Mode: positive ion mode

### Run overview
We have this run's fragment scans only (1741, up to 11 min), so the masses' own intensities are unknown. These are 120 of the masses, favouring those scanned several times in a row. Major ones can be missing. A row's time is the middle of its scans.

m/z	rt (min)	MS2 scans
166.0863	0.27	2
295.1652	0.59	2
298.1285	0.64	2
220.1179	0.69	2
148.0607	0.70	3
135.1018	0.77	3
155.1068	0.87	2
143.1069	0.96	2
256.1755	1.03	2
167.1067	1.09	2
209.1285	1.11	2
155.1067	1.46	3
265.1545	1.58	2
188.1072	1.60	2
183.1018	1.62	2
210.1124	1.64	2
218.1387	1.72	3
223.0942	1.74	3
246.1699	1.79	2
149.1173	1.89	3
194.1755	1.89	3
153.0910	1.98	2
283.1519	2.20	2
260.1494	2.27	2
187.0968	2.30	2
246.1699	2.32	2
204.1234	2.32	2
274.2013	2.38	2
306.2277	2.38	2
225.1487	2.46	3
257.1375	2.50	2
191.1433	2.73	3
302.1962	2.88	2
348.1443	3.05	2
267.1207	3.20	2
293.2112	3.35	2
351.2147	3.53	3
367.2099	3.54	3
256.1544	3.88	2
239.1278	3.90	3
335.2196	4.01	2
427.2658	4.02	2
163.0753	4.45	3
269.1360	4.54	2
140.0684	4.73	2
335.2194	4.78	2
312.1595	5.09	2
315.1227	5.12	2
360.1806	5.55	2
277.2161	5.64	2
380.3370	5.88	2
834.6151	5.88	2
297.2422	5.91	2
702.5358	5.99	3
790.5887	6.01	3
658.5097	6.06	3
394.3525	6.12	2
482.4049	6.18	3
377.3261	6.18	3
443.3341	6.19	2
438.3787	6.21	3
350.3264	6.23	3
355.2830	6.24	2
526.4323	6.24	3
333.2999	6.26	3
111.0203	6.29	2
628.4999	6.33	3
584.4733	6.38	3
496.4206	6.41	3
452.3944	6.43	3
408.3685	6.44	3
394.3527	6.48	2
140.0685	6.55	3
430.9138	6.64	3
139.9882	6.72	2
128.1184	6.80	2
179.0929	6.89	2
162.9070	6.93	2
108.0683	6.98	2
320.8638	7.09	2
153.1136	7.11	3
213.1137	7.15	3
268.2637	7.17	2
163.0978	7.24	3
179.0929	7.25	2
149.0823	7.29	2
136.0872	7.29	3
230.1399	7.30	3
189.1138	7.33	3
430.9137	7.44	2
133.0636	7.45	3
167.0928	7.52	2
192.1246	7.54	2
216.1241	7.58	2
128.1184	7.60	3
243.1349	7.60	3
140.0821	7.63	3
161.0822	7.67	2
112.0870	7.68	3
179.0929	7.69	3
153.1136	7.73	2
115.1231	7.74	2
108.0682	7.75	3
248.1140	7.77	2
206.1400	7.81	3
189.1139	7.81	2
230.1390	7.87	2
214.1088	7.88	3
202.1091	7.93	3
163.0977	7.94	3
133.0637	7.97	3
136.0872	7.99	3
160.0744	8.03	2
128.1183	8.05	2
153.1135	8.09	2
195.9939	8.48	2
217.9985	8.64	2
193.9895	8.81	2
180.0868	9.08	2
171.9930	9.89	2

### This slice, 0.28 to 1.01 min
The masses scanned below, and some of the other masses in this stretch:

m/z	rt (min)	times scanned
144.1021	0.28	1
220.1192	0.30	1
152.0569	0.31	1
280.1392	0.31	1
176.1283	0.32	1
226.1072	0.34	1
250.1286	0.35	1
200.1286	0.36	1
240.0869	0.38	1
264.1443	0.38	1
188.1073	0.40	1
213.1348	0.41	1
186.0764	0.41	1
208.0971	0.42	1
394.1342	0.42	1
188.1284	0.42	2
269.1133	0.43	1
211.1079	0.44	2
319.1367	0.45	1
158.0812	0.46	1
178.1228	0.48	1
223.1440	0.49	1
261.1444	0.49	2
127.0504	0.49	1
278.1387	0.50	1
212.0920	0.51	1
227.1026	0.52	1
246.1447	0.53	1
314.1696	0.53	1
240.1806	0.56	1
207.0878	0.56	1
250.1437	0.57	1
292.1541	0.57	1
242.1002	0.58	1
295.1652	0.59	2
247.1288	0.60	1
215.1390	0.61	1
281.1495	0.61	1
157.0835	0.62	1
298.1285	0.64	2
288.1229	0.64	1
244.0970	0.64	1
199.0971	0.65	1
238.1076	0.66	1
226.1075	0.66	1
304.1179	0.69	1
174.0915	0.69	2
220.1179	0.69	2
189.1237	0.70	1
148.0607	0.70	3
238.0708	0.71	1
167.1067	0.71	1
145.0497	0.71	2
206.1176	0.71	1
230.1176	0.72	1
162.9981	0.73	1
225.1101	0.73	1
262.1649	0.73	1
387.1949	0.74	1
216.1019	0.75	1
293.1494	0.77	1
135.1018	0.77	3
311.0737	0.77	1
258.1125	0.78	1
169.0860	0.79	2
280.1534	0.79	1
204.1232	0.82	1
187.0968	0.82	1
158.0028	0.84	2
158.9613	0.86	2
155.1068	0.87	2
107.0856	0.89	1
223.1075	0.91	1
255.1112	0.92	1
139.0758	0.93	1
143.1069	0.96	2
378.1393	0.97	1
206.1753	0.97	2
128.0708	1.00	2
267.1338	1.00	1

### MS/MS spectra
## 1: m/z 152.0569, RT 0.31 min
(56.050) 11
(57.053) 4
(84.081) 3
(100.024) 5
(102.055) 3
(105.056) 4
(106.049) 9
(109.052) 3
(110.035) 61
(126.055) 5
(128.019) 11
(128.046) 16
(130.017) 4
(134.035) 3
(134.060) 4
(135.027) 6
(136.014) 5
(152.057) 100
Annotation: The ion is C5H6N5O+.
Peak formulas, by exact mass: 56.050: C3H6N+ loss of C2N4O; 110.035: C4H4N3O+ loss of CH2N2; 152.057: C5H6N5O+ precursor

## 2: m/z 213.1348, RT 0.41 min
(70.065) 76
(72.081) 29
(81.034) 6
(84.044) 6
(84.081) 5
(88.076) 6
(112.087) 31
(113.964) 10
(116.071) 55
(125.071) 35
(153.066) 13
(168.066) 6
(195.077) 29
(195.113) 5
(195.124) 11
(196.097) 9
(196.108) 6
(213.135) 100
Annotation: The ion is C9H17N4O2+. Class: Carboxylic acids and derivatives.
Peak formulas, by exact mass: 70.065: C4H8N+ loss of C5H9N3O2; 72.081: C4H10N+ loss of C5H7N3O2; 81.034: C5H5O+ loss of C4H12N4O; 84.044: C4H6NO+ loss of C5H11N3O; 84.081: C5H10N+ loss of C4H7N3O2; 88.076: C4H10NO+ loss of C5H7N3O; 112.087: C5H10N3+ loss of C4H7NO2; 116.071: C5H10NO2+ loss of C4H7N3; 125.071: C6H9N2O+ loss of C3H8N2O; 153.066: C7H9N2O2+ loss of C2H8N2; 195.124: C9H15N4O+ loss of H2O; 196.108: C9H14N3O2+ loss of NH3; 213.135: C9H17N4O2+ precursor

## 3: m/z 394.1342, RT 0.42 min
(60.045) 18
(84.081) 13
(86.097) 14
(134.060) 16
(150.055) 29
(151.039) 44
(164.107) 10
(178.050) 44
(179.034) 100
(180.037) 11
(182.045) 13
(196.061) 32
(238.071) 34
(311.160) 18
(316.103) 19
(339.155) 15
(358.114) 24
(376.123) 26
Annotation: The ion is C15H24NO11+.
Peak formulas, by exact mass: 60.045: C2H6NO+; 84.081: C5H10N+; 86.097: C5H12N+; 134.060: C8H8NO+; 150.055: C8H8NO2+; 151.039: C8H7O3+; 164.107: C10H14NO+; 178.050: C9H8NO3+; 179.034: C9H7O4+; 182.045: C8H8NO4+; 196.061: C9H10NO4+ loss of C6H14O7; 316.103: C13H18NO8+ loss of C2H6O3; 358.114: C15H20NO9+ loss of 2 H2O; 376.123: C15H22NO10+ loss of H2O

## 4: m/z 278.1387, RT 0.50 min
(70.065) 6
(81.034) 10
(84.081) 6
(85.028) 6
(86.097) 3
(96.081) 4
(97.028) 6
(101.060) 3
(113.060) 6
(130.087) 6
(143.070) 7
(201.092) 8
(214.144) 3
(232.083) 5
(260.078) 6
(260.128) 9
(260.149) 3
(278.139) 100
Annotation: The ion is C15H20NO4+.
Peak formulas, by exact mass: 70.065: C4H8N+; 81.034: C5H5O+ loss of C10H15NO3; 84.081: C5H10N+ loss of C10H10O4; 85.028: C4H5O2+ loss of C11H15NO2; 86.097: C5H12N+ loss of C10H8O4; 96.081: C6H10N+ loss of C9H10O4; 97.028: C5H5O2+ loss of C10H15NO2; 101.060: C5H9O2+ loss of C10H11NO2; 113.060: C6H9O2+ loss of C9H11NO2; 130.087: C6H12NO2+ loss of C9H8O2; 143.070: C7H11O3+ loss of C8H9NO; 201.092: C13H13O2+ loss of C2H7NO2; 260.128: C15H18NO3+ loss of H2O; 278.139: C15H20NO4+ precursor

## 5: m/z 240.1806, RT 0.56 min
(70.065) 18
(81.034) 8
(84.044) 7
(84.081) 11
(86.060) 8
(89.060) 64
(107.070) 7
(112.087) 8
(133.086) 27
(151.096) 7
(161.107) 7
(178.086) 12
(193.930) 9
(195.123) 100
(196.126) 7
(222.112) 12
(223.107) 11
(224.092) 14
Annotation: Likely formula C10H22O5 ([M+NH4]+, ion C10H26NO5+). Class: Organooxygen compounds. A better scan would help confirm this.
Peak formulas, by exact mass: 81.034: C5H5O+; 89.060: C4H9O2+; 107.070: C4H11O3+ loss of C6H15NO2; 151.096: C6H15O4+ loss of C4H11NO; 195.123: C8H19O5+ loss of C2H7N
Structure candidates for C10H22O5 [M+NH4]+, most likely first: 39% 3,6,9,12-Tetraoxatetradecan-1-ol, CCOCCOCCOCCOCCO; 61% other

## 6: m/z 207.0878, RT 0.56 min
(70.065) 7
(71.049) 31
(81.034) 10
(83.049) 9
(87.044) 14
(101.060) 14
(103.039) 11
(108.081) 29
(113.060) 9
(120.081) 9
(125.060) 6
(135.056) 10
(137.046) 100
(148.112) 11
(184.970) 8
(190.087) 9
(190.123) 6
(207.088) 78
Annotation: Likely formula C9H10N4O2 ([M+H]+, ion C9H11N4O2+).
Peak formulas, by exact mass: 70.065: C4H8N+ loss of C5H3N3O2; 71.049: C4H7O+ loss of C5H4N4O; 81.034: C5H5O+ loss of C4H6N4O; 83.049: C5H7O+ loss of C4H4N4O; 87.044: C4H7O2+ loss of C5H4N4; 101.060: C5H9O2+ loss of C4H2N4; 108.081: C7H10N+ loss of C2HN3O2; 113.060: C6H9O2+ loss of C3H2N4; 120.081: C8H10N+ loss of CHN3O2; 125.060: C7H9O2+ loss of C2H2N4; 135.056: C7H7N2O+ loss of C2H4N2O; 137.046: C5H5N4O+ loss of C4H6O; 207.088: C9H11N4O2+ precursor

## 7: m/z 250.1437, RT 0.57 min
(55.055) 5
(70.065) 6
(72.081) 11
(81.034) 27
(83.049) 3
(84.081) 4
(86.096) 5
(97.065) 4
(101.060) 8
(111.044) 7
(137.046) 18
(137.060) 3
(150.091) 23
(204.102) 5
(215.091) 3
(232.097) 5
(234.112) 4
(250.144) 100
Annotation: The ion is C14H20NO3+.
Peak formulas, by exact mass: 55.055: C4H7+ loss of C10H13NO3; 70.065: C4H8N+ loss of C10H12O3; 72.081: C4H10N+ loss of C10H10O3; 81.034: C5H5O+ loss of C9H15NO2; 83.049: C5H7O+ loss of C9H13NO2; 84.081: C5H10N+ loss of C9H10O3; 86.096: C5H12N+ loss of C9H8O3; 97.065: C6H9O+ loss of C8H11NO2; 101.060: C5H9O2+ loss of C9H11NO; 111.044: C6H7O2+ loss of C8H13NO; 137.060: C8H9O2+ loss of C6H11NO; 150.091: C9H12NO+ loss of C5H8O2; 204.102: C12H14NO2+ loss of C2H6O; 234.112: C13H16NO3+ loss of CH4; 250.144: C14H20NO3+ precursor

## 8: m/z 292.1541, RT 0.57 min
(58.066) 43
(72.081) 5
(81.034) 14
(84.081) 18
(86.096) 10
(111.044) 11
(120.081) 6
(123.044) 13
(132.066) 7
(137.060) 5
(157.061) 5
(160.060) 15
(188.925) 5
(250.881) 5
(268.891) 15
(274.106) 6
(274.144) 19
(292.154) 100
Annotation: The ion is C16H22NO4+.
Peak formulas, by exact mass: 58.066: C3H8N+; 72.081: C4H10N+; 81.034: C5H5O+; 84.081: C5H10N+; 86.096: C5H12N+; 111.044: C6H7O2+ loss of C10H15NO2; 120.081: C8H10N+ loss of C8H12O4; 123.044: C7H7O2+ loss of C9H15NO2; 132.066: C5H10NO3+ loss of C11H12O; 137.060: C8H9O2+ loss of C8H13NO2; 160.060: C6H10NO4+ loss of C10H12; 274.144: C16H20NO3+ loss of H2O; 292.154: C16H22NO4+ precursor

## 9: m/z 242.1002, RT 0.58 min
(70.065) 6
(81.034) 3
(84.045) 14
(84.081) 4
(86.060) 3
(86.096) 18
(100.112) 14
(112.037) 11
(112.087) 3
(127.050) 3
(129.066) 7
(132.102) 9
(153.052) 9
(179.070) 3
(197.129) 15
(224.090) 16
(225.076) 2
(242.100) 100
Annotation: Tentatively pantothenic acid, CC(C)(CO)C(O)C(=O)NCCC(=O)O (C9H17NO5, [M+Na]+).
Peak formulas, by exact mass: 70.065: C4H8N+ loss of C5H9NaO5; 81.034: C5H5O+; 84.045: C4H6NO+ loss of C5H11NaO4; 84.081: C5H10N+ loss of C4H7NaO5; 86.060: C4H8NO+ loss of C5H9NaO4; 86.096: C5H12N+ loss of C4H5NaO5; 100.112: C6H14N+ loss of C3H3NaO5; 112.037: C3H7NNaO2+ loss of C6H10O3; 132.102: C6H14NO2+ loss of C3H3NaO3; 153.052: C6H10NaO3+ loss of C3H7NO2; 224.090: C9H15NNaO4+ loss of H2O; 242.100: C9H17NNaO5+ precursor
Structure candidates for C9H17NO5 [M+Na]+, most likely first: 57% pantothenic acid, CC(C)(CO)C(O)C(=O)NCCC(=O)O; 43% other

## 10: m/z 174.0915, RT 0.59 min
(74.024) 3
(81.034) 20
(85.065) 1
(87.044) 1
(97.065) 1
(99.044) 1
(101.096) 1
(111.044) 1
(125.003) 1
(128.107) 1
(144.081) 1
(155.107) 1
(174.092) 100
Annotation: Ion formula probably C11H12NO+. A better scan would help confirm this.
Peak formulas, by exact mass: 81.034: C5H5O+ loss of C6H7N; 85.065: C5H9O+ loss of C6H3N; 97.065: C6H9O+ loss of C5H3N; 144.081: C10H10N+ loss of CH2O; 174.092: C11H12NO+ precursor

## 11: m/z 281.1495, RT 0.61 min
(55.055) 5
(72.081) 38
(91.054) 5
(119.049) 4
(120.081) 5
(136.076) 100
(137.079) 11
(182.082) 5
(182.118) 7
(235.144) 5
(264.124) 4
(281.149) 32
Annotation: [M+H]+ of C14H20N2O4; a weak lead is Val-Tyr, CC(C)C(N)C(=O)NC(Cc1ccc(O)cc1)C(=O)O or something close to it. Class: Carboxylic acids and derivatives.
Peak formulas, by exact mass: 55.055: C4H7+; 72.081: C4H10N+; 91.054: C7H7+ loss of C7H14N2O4; 119.049: C8H7O+ loss of C6H14N2O3; 120.081: C8H10N+ loss of C6H11NO4; 136.076: C8H10NO+ loss of C6H11NO3; 182.082: C9H12NO3+ loss of C5H9NO; 182.118: C10H16NO2+ loss of C4H5NO2; 235.144: C13H19N2O2+ loss of CH2O2; 264.124: C14H18NO4+ loss of NH3; 281.149: C14H21N2O4+ precursor
Structure candidates for C14H20N2O4 [M+H]+, most likely first: 22% Val-Tyr, CC(C)C(N)C(=O)NC(Cc1ccc(O)cc1)C(=O)O; 5% Tyrosyl-Valine, CC(C)C(NC(=O)C(N)Cc1ccc(O)cc1)C(=O)O; 73% other

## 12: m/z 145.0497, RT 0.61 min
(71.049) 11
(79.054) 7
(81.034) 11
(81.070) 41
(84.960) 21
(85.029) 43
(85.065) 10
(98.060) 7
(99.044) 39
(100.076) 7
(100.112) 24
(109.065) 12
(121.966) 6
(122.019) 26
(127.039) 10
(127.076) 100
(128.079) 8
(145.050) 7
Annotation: Ion formula probably C6H9O4+. Much of the strong signal is not assigned to this ion.

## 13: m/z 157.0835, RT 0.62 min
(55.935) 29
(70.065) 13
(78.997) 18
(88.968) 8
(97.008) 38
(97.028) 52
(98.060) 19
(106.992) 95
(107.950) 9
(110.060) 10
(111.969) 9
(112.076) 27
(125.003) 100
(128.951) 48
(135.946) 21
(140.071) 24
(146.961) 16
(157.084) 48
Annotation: By mass alone: 112.076 C6H10NO+, 110.060 C6H8NO+, 98.060 C5H8NO+, 97.028 C5H5O2+.

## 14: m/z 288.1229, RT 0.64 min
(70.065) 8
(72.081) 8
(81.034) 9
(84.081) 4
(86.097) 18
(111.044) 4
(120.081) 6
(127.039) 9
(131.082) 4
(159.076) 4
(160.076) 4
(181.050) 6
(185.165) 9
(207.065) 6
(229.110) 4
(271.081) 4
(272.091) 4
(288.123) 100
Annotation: Ion formula probably C16H18NO4+.
Peak formulas, by exact mass: 70.065: C4H8N+; 72.081: C4H10N+; 81.034: C5H5O+; 84.081: C5H10N+; 86.097: C5H12N+; 111.044: C6H7O2+ loss of C10H11NO2; 120.081: C8H10N+ loss of C8H8O4; 127.039: C6H7O3+ loss of C10H11NO; 160.076: C10H10NO+ loss of C6H8O3; 181.050: C9H9O4+ loss of C7H9N; 207.065: C11H11O4+ loss of C5H7N; 229.110: C14H15NO2+•; 272.091: C15H14NO4+ loss of CH4; 288.123: C16H18NO4+ precursor

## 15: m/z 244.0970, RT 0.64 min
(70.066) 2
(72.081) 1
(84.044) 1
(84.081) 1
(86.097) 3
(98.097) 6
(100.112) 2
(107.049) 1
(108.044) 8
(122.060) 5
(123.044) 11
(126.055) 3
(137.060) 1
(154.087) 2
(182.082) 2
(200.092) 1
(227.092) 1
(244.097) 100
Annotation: Likely formula C14H13NO3 ([M+H]+, ion C14H14NO3+).
Peak formulas, by exact mass: 70.066: C4H8N+ loss of C10H6O3; 84.044: C4H6NO+ loss of C10H8O2; 107.049: C7H7O+ loss of C7H7NO2; 108.044: C6H6NO+ loss of C8H8O2; 122.060: C7H8NO+ loss of C7H6O2; 123.044: C7H7O2+ loss of C7H7NO; 126.055: C6H8NO2+ loss of C8H6O; 137.060: C8H9O2+ loss of C6H5NO; 244.097: C14H14NO3+ precursor

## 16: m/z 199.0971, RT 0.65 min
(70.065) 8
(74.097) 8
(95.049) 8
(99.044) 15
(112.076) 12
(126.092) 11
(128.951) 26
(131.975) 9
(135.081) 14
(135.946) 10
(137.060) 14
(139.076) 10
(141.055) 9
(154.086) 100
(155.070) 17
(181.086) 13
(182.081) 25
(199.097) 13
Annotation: The ion is C10H15O4+. Much of the strong signal is not assigned to this ion.

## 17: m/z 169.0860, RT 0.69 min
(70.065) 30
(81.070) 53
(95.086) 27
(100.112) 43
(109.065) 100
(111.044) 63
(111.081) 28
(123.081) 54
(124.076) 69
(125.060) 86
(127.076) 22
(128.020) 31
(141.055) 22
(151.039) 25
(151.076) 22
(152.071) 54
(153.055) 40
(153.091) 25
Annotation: Losses from the precursor: H2O to 151.076, CH2O2 to 123.081, C2H4O2 to 109.065, C2H2O3 to 95.086. By mass alone: 153.091 C9H13O2+, 153.055 C8H9O3+, 151.076 C9H11O2+, 141.055 C7H9O3+, 127.076 C7H11O2+, 125.060 C7H9O2+, 124.076 C7H10NO+, 123.081 C8H11O+, 111.081 C7H11O+, 111.044 C6H7O2+, 109.065 C7H9O+, 95.086 C7H11+, 81.070 C6H9+.

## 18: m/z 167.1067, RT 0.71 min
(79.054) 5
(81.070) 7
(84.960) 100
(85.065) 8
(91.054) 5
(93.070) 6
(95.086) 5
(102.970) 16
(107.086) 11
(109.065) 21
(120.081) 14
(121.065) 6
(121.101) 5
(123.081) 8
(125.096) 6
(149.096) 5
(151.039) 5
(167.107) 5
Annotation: Losses from the precursor: C2H4O2 to 107.086. By mass alone: 125.096 C8H13O+, 123.081 C8H11O+, 121.101 C9H13+, 121.065 C8H9O+, 120.081 C8H10N+, 109.065 C7H9O+, 107.086 C8H11+, 95.086 C7H11+, 93.070 C7H9+, 91.054 C7H7+, 85.065 C5H9O+, 81.070 C6H9+, 79.054 C6H7+.

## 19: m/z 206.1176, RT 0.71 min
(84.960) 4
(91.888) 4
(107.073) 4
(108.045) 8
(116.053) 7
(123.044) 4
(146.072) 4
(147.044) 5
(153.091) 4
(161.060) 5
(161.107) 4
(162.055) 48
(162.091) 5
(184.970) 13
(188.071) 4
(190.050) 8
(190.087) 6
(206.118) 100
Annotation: Likely formula C12H15NO2 ([M+H]+, ion C12H16NO2+). A better scan would help confirm this.
Peak formulas, by exact mass: 108.045: C6H6NO+ loss of C6H10O; 123.044: C7H7O2+ loss of C5H9N; 147.044: C9H7O2+ loss of C3H9N; 153.091: C9H13O2+ loss of C3H3N; 161.060: C10H9O2+ loss of C2H7N; 162.055: C9H8NO2+ loss of C3H8; 162.091: C10H12NO+ loss of C2H4O; 190.087: C11H12NO2+ loss of CH4; 206.118: C12H16NO2+ precursor

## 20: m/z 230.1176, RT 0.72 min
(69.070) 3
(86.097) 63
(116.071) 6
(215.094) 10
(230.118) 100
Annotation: Likely formula C14H15NO2 ([M+H]+, ion C14H16NO2+).

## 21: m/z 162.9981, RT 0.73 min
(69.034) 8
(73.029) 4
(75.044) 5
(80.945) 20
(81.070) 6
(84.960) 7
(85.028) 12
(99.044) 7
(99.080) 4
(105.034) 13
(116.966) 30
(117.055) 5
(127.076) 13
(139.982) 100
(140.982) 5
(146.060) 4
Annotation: Reads as inorganic or metal-containing ion. A better scan would help confirm this.

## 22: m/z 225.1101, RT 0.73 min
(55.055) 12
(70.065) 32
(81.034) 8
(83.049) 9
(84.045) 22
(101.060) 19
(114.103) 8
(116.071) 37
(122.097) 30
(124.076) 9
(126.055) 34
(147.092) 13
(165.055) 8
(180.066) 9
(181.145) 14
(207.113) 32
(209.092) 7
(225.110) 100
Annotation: By mass alone: 147.092 C9H11N2+, 122.097 C8H12N+, 116.071 C5H10NO2+, 114.103 C5H12N3+, 101.060 C5H9O2+, 83.049 C5H7O+, 70.065 C4H8N+, 55.055 C4H7+.

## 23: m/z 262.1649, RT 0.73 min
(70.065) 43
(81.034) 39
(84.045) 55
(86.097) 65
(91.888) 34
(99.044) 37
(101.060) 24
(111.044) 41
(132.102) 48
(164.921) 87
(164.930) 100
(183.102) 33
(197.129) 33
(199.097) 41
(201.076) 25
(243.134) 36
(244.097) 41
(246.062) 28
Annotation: Ion formula probably C12H24NO5+.

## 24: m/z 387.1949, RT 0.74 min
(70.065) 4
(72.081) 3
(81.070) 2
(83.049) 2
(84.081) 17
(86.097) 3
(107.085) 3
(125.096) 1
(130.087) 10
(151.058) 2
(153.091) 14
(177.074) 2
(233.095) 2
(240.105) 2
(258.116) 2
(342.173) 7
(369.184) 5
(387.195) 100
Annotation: Ion formula probably C18H31N2O5S+.
Peak formulas, by exact mass: 70.065: C4H8N+; 72.081: C4H10N+; 81.070: C6H9+; 83.049: C5H7O+; 84.081: C5H10N+; 86.097: C5H12N+; 107.085: C8H11+; 125.096: C8H13O+; 130.087: C6H12NO2+; 151.058: C9H11S+; 153.091: C9H13O2+; 177.074: C11H13S+; 233.095: C9H17N2O3S+ loss of C9H14O2; 240.105: C12H18NO2S+ loss of C6H13NO3; 258.116: C12H20NO3S+ loss of C6H11NO2; 342.173: C17H28NO4S+ loss of CH3NO; 369.184: C18H29N2O4S+ loss of H2O; 387.195: C18H31N2O5S+ precursor

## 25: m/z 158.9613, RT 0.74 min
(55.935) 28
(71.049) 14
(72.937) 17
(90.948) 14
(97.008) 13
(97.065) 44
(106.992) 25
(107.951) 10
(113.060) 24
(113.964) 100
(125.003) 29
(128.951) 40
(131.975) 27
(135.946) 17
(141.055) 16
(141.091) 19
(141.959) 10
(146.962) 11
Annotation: Reads as salt cluster ion.

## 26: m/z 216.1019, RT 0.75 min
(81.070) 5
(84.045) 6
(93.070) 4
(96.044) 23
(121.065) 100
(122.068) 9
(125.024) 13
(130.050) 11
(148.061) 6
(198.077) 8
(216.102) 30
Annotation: Ion formula probably C13H14NO2+.
Peak formulas, by exact mass: 81.070: C6H9+ loss of C7H5NO2; 84.045: C4H6NO+ loss of C9H8O; 93.070: C7H9+ loss of C6H5NO2; 96.044: C5H6NO+ loss of C8H8O; 121.065: C8H9O+ loss of C5H5NO; 216.102: C13H14NO2+ precursor

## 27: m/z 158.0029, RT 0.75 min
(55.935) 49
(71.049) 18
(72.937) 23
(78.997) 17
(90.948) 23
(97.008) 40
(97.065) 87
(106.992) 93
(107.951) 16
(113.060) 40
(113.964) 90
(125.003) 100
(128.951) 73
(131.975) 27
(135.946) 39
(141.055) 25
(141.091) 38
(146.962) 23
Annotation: Likely iron adduct ion: FeC5H10O2+.

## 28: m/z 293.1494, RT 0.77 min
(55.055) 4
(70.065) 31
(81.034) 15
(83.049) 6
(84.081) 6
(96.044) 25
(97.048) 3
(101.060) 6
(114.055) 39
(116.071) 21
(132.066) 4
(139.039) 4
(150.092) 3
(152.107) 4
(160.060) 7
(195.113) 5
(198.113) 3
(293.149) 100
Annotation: Likely formula C15H20N2O4 ([M+H]+, ion C15H21N2O4+). A better scan would help confirm this.
Peak formulas, by exact mass: 55.055: C4H7+; 70.065: C4H8N+; 81.034: C5H5O+; 83.049: C5H7O+; 84.081: C5H10N+; 96.044: C5H6NO+ loss of C10H15NO3; 101.060: C5H9O2+ loss of C10H12N2O2; 114.055: C5H8NO2+ loss of C10H13NO2; 116.071: C5H10NO2+ loss of C10H11NO2; 132.066: C5H10NO3+ loss of C10H11NO; 139.039: C7H7O3+ loss of C8H14N2O; 150.092: C9H12NO+ loss of C6H9NO3; 152.107: C9H14NO+ loss of C6H7NO3; 160.060: C6H10NO4+ loss of C9H11N; 195.113: C10H15N2O2+ loss of C5H6O2; 198.113: C10H16NO3+ loss of C5H5NO; 293.149: C15H21N2O4+ precursor

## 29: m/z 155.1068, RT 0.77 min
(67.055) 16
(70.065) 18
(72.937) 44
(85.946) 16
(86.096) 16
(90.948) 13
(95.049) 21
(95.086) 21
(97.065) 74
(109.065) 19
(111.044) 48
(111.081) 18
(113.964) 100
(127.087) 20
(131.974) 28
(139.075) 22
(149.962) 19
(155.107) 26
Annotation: Losses from the precursor: C2H6O to 109.065, C2H4O2 to 95.086. By mass alone: 127.087 C6H11N2O+, 111.081 C7H11O+, 111.044 C6H7O2+, 109.065 C7H9O+, 97.065 C6H9O+, 95.086 C7H11+, 95.049 C6H7O+, 86.096 C5H12N+, 67.055 C5H7+.

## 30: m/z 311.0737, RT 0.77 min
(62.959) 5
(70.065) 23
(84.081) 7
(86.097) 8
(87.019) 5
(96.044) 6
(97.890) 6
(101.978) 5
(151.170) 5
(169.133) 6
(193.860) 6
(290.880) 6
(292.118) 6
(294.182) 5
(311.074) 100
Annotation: By mass alone: 96.044 C5H6NO+, 86.097 C5H12N+, 84.081 C5H10N+, 70.065 C4H8N+.

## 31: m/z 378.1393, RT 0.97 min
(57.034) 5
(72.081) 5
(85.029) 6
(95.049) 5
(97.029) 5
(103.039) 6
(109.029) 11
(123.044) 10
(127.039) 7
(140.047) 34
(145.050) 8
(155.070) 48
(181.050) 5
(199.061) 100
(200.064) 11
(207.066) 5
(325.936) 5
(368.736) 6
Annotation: The ion is C15H24NO10+. Class: Tannins.
Peak formulas, by exact mass: 57.034: C3H5O+; 85.029: C4H5O2+; 95.049: C6H7O+; 97.029: C5H5O2+; 103.039: C4H7O3+; 109.029: C6H5O2+; 123.044: C7H7O2+; 127.039: C6H7O3+; 140.047: C7H8O3+•; 145.050: C6H9O4+; 155.070: C8H11O3+; 181.050: C9H9O4+ loss of C6H15NO6; 199.061: C9H11O5+ loss of C6H13NO5; 207.066: C11H11O4+

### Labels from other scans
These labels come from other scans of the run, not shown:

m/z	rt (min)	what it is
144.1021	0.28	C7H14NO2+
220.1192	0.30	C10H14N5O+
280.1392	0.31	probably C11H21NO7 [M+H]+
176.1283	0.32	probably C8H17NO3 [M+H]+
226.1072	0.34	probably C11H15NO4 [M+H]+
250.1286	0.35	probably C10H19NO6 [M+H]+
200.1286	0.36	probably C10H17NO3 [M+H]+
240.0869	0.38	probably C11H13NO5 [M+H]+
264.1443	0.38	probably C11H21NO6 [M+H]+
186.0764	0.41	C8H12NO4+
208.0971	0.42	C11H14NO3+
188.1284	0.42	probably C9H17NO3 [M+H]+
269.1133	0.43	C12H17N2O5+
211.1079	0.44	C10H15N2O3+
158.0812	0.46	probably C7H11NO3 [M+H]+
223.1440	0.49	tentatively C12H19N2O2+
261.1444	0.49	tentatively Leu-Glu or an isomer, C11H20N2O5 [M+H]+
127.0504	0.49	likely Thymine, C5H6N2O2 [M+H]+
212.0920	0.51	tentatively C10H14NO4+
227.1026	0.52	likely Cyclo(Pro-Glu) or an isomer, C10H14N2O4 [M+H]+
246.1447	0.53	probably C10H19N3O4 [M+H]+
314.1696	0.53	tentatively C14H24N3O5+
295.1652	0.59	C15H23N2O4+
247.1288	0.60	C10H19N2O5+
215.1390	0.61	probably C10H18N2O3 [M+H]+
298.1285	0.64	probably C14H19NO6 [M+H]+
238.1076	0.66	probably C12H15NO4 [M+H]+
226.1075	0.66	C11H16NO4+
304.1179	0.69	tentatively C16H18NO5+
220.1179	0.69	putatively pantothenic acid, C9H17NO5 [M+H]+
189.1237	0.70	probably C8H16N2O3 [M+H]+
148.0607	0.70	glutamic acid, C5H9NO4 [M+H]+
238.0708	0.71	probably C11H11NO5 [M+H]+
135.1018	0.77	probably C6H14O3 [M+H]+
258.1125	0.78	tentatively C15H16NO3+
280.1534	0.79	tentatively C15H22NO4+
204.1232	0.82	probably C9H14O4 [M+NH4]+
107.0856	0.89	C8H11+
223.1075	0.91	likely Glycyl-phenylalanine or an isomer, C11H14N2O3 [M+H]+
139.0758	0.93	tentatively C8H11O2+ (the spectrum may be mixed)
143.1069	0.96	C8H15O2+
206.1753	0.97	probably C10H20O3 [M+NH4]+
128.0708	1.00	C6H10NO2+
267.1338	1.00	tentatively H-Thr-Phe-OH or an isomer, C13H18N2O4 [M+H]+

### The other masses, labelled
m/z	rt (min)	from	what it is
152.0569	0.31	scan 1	C5H6N5O+
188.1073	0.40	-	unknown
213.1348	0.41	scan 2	C9H17N4O2+
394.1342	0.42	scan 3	C15H24NO11+
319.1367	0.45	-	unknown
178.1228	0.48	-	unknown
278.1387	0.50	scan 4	C15H20NO4+
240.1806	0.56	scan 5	probably C10H22O5 [M+NH4]+
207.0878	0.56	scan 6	probably C9H10N4O2 [M+H]+
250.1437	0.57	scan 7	C14H20NO3+
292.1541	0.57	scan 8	C16H22NO4+
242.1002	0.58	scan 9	tentatively pantothenic acid, C9H17NO5 [M+Na]+
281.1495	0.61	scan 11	tentatively Val-Tyr or an isomer, C14H20N2O4 [M+H]+
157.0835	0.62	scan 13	unknown
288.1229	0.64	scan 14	tentatively C16H18NO4+
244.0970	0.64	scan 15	probably C14H13NO3 [M+H]+
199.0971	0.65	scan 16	probably C10H15O4+ (the spectrum may be mixed)
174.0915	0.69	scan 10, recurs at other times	tentatively C11H12NO+ (perhaps background, or a peak's tail)
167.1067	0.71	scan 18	unknown
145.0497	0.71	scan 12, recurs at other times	tentatively C6H9O4+ (the spectrum may be mixed) (perhaps background, or a peak's tail)
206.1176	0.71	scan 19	probably C12H15NO2 [M+H]+
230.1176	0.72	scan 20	probably C14H15NO2 [M+H]+
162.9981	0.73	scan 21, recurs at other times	probably an inorganic or metal-containing ion (perhaps background, or a peak's tail)
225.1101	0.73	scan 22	unknown
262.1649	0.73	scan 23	tentatively C12H24NO5+
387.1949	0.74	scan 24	tentatively C18H31N2O5S+
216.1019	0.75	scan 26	tentatively C13H14NO2+
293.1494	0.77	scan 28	probably C15H20N2O4 [M+H]+
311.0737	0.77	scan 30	unknown
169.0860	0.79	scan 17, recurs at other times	unknown (perhaps background, or a peak's tail)
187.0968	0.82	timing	probably [M+H]+ of the molecule that gives 204.1232 (C9H14O4)
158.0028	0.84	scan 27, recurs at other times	probably an iron adduct ion (perhaps background, or a peak's tail)
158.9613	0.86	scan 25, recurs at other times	probably a salt cluster ion (perhaps background, or a peak's tail)
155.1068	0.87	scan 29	unknown
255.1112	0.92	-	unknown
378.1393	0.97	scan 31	C15H24NO10+

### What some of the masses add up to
- At 0.82 min, 2 masses probably come from one molecule, C9H14O4: 204.1232 [M+NH4]+ and 187.0968 [M+H]+.